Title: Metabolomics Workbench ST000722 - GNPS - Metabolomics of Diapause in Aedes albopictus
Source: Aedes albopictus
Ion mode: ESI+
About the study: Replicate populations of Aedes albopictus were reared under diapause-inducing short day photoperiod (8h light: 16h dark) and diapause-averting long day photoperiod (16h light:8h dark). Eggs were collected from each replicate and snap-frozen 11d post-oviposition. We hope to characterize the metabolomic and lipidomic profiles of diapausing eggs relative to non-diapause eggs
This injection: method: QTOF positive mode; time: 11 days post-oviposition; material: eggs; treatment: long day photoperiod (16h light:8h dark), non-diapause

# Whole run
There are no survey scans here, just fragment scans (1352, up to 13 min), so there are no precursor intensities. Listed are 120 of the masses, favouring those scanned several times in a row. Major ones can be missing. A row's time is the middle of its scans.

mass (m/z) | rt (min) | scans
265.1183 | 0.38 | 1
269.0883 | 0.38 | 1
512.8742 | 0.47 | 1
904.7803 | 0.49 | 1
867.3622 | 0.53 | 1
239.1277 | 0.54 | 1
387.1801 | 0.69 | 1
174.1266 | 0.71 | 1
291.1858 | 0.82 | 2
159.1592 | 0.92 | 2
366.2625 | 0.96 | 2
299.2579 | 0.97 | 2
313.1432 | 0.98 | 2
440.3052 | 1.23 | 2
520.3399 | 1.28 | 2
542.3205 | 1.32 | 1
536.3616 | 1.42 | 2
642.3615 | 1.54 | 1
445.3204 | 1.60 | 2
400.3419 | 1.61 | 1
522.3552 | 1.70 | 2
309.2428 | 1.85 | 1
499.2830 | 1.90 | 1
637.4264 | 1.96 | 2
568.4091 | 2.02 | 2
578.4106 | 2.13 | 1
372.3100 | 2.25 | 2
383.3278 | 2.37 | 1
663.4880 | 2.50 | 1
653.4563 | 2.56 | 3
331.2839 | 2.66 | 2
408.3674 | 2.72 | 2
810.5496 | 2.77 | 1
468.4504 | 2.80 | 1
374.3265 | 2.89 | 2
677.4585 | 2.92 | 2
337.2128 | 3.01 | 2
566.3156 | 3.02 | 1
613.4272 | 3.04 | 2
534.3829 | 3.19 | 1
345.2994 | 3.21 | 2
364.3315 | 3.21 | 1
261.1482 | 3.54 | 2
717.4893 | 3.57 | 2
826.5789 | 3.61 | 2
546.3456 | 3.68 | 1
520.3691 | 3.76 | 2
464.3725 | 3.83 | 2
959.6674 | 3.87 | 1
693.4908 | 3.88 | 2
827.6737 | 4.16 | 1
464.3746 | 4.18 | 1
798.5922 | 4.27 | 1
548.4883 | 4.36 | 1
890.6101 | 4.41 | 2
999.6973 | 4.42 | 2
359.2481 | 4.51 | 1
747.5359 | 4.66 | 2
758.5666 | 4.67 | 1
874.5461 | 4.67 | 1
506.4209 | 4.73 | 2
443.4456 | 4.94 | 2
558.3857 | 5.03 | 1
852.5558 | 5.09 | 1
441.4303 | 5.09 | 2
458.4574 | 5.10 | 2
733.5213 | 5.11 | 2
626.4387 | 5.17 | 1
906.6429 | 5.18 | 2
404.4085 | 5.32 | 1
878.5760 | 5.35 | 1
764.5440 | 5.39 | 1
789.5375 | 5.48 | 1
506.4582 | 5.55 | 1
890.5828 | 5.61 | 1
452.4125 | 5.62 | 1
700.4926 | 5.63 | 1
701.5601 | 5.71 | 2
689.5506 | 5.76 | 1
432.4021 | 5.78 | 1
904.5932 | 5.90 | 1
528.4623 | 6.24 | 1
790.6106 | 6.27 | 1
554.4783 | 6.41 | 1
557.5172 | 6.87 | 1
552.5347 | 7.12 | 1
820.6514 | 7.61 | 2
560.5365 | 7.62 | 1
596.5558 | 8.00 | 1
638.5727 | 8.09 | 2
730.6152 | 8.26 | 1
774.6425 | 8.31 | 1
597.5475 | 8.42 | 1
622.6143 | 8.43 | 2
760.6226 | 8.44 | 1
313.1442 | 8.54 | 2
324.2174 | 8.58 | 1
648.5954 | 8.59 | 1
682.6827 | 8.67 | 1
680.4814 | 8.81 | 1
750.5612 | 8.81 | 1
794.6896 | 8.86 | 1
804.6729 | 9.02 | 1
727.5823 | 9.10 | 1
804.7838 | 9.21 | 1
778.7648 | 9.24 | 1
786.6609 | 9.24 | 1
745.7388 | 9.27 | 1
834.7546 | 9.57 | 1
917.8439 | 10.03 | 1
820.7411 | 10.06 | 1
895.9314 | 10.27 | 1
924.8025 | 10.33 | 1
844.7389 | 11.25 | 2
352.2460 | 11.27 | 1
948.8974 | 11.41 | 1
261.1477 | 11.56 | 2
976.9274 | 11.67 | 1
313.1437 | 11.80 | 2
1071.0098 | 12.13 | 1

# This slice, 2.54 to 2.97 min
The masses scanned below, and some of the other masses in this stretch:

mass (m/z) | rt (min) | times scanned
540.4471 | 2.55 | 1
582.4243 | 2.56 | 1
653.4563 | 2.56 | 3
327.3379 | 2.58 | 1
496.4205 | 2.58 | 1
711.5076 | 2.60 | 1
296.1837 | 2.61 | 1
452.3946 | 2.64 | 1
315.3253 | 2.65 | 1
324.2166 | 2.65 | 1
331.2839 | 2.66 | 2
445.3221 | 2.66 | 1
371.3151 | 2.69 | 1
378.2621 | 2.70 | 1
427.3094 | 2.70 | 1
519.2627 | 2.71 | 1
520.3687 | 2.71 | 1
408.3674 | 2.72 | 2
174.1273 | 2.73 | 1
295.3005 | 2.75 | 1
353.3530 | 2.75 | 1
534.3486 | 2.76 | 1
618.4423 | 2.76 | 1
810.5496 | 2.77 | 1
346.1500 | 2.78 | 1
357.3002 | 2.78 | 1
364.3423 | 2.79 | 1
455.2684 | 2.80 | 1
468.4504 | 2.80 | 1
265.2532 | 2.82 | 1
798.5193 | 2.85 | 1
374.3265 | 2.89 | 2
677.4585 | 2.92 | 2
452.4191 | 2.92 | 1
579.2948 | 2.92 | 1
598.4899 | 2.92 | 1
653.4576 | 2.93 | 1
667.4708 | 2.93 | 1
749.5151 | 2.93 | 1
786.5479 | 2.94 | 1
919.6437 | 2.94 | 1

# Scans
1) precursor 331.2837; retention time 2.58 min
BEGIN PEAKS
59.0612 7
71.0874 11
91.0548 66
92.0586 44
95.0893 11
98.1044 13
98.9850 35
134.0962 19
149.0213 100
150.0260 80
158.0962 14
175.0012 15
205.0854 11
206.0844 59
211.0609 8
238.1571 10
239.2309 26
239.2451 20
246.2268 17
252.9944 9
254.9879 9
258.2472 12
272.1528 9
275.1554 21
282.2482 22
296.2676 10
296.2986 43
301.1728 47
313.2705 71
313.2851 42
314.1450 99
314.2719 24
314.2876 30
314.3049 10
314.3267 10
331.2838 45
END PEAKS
Tentative composition C19H39O4+. This scan alone may not settle the call. Some main peaks are unassigned, so the spectrum may be mixed.

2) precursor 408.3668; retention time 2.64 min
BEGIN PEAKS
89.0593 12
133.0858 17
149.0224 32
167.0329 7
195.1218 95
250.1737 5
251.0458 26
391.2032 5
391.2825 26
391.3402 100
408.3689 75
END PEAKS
Tentatively 2-[2-[2-(2-tetradecoxyethoxy)ethoxy]ethoxy]ethanol, CCCCCCCCCCCCCCOCCOCCOCCOCCO or a related isomer (C22H46O5, [M+NH4]+). Class: Organooxygen compounds.
Peak assignments:
195.1218 C8H19O5+
391.3402 C22H47O5+
408.3689 precursor

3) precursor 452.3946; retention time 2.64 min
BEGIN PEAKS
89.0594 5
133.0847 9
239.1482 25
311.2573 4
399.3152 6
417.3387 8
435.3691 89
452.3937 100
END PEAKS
Tentatively CCCCCCCCCCCCCCOCCOCCOCCOCCOCCO or a related isomer (C24H50O6, [M+NH4]+). This scan alone may not settle the call.
Peak assignments:
239.1482 C10H23O6+
435.3691 C24H51O6+
452.3937 precursor

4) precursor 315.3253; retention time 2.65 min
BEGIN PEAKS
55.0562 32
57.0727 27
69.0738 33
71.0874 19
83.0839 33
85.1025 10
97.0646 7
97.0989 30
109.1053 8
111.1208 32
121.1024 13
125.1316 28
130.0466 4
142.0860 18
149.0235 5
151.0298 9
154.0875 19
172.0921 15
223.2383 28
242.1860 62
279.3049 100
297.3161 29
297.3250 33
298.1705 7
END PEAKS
Mass differences fit 2 H2O to 279.3049.

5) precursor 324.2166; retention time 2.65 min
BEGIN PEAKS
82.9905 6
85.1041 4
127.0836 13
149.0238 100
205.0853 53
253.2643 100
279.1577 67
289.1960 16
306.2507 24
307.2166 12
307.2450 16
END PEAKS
Tentative composition C18H30NO4+. This scan alone may not settle the call.

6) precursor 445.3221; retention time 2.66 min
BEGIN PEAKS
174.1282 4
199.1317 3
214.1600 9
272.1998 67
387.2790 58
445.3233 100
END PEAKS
Formula candidates: C30H41N2O+ 0.77. Top candidate: [M+H]+ of C30H40N2O. Assuming C30H41N2O+: assigned ions: 387.2790 C27H35N2+, 272.1998 C18H26NO+, 214.1600 C15H20N+, 174.1282 C12H16N+.

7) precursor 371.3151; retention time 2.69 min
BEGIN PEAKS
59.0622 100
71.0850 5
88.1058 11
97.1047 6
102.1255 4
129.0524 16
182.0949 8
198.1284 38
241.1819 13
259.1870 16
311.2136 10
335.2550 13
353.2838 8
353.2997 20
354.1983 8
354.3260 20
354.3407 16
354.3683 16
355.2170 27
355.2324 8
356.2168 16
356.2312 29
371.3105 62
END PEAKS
The ion is C22H43O4+. This scan alone may not settle the call.

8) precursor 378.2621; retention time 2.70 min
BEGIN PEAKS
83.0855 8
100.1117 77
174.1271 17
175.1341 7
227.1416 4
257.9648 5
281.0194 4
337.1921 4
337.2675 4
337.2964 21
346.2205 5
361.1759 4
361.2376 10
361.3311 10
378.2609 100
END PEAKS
Likely formula C22H35NO4 ([M+H]+, ion C22H36NO4+). Class: Benzene and substituted derivatives. This scan alone may not settle the call.
Peak assignments:
83.0855 C6H11+
100.1117 C6H14N+
174.1271 C12H16N+
361.2376 C22H33O4+
378.2609 precursor

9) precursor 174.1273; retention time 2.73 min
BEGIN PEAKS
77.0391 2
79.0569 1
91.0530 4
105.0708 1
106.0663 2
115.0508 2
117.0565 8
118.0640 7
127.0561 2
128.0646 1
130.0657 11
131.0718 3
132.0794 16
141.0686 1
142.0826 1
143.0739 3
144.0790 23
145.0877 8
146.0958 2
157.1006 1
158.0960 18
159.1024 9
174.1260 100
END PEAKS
Tentative composition C12H16N+. May be an in-source fragment.
Peak assignments:
77.0391 C6H5+
91.0530 C7H7+
105.0708 C8H9+
117.0565 C8H7N+•
118.0640 C8H8N+
130.0657 C9H8N+
132.0794 C9H10N+
145.0877 C10H11N+•
146.0958 C10H12N+
157.1006 C12H13+
158.0960 C11H12N+
174.1260 precursor

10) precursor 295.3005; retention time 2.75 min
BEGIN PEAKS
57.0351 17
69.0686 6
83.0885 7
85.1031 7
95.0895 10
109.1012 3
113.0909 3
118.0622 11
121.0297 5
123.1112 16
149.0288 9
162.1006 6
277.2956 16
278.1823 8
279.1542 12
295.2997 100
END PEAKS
Fragments with one fitting formula: 109.1012 C8H13+, 69.0686 C5H9+.

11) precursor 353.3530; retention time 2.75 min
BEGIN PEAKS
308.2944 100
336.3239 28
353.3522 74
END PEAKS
Likely formula C22H44N2O ([M+H]+, ion C22H45N2O+).
Peak assignments:
308.2944 C20H38NO+
336.3239 C22H42NO+
353.3522 precursor

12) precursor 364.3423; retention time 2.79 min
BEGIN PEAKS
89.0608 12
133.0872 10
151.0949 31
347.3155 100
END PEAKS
Likely formula C20H42O4 ([M+NH4]+, ion C20H46NO4+). This scan alone may not settle the call.
Candidates for C20H42O4 [M+NH4]+, with the chance of each:
2-[2-(2-tetradecoxyethoxy)ethoxy]ethanol, CCCCCCCCCCCCCCOCCOCCOCCO (41%)
something else (59%)
Peak assignments:
347.3155 C20H43O4+

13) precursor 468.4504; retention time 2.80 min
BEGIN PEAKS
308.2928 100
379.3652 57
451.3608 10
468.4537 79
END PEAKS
Formula candidates: C28H58N3O2+ 0.11.

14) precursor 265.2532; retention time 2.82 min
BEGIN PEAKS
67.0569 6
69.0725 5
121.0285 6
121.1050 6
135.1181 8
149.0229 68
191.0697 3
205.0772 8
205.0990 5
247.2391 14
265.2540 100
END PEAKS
Tentative composition C18H33O+. May be an in-source fragment.

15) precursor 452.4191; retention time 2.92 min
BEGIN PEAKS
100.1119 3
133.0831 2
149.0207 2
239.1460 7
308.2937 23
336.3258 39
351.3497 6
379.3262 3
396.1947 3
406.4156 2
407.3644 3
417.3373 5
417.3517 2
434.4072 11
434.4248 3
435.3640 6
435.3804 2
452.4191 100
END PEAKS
Mass differences fit H2O to 434.4072. Fragments with one fitting formula: 100.1119 C6H14N+. Formula candidates: C27H54N3O2+ 0.12.

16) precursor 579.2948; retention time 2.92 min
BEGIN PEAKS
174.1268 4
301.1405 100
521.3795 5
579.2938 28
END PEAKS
Tentative composition C32H44NaO8+. This scan alone may not settle the call.
Peak assignments:
301.1405 C16H22NaO4+
579.2938 precursor

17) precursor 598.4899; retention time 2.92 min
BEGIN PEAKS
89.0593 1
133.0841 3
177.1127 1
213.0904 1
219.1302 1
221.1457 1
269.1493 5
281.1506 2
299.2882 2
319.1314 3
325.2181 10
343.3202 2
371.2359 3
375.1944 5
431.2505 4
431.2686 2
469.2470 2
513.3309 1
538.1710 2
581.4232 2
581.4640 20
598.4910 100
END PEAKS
Mass differences fit NH3 to 581.4640. Fragments with one fitting formula: 89.0593 C4H9O2+.

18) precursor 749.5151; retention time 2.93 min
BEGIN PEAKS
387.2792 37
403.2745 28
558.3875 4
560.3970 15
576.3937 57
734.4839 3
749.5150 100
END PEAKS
Formula candidates: C45H69N2O7+ 0.11.

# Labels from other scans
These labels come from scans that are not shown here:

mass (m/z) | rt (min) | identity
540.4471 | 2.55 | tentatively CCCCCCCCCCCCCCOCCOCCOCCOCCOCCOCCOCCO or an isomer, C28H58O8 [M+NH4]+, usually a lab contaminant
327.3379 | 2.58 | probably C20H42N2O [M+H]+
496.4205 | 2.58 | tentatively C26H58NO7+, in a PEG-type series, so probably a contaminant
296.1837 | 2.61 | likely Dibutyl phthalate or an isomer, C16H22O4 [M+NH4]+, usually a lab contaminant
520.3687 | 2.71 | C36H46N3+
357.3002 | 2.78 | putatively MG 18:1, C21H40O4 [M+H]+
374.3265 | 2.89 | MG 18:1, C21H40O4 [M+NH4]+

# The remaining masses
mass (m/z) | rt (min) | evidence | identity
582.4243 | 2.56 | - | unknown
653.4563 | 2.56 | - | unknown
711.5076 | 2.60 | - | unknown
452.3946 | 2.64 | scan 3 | tentatively CCCCCCCCCCCCCCOCCOCCOCCOCCOCCO or an isomer, C24H50O6 [M+NH4]+, usually a lab contaminant
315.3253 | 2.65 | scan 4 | unknown
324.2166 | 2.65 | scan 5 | tentatively C18H30NO4+
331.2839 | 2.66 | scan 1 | tentatively C19H39O4+ (the spectrum may be mixed)
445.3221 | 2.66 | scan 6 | unknown
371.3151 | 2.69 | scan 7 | probably C22H43O4+
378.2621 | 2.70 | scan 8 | probably C22H35NO4 [M+H]+
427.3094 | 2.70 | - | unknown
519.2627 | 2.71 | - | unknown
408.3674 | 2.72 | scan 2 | tentatively 2-[2-[2-(2-tetradecoxyethoxy)ethoxy]ethoxy]ethanol or an isomer, C22H46O5 [M+NH4]+, usually a lab contaminant
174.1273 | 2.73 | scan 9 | tentatively C12H16N+
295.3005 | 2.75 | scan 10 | unknown
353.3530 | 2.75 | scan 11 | probably C22H44N2O [M+H]+
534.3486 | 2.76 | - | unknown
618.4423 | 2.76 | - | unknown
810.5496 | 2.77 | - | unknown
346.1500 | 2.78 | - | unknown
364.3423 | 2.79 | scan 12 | probably C20H42O4 [M+NH4]+, in a PEG-type series, so probably a contaminant
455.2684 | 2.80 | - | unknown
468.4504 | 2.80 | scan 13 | unknown
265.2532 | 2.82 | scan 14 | tentatively C18H33O+
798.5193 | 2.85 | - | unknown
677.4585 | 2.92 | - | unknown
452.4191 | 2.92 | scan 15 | unknown
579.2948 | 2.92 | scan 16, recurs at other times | tentatively C32H44NaO8+ (perhaps background, or a peak's tail)
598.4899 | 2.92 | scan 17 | unknown
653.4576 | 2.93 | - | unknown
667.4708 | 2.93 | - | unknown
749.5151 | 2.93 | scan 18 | unknown
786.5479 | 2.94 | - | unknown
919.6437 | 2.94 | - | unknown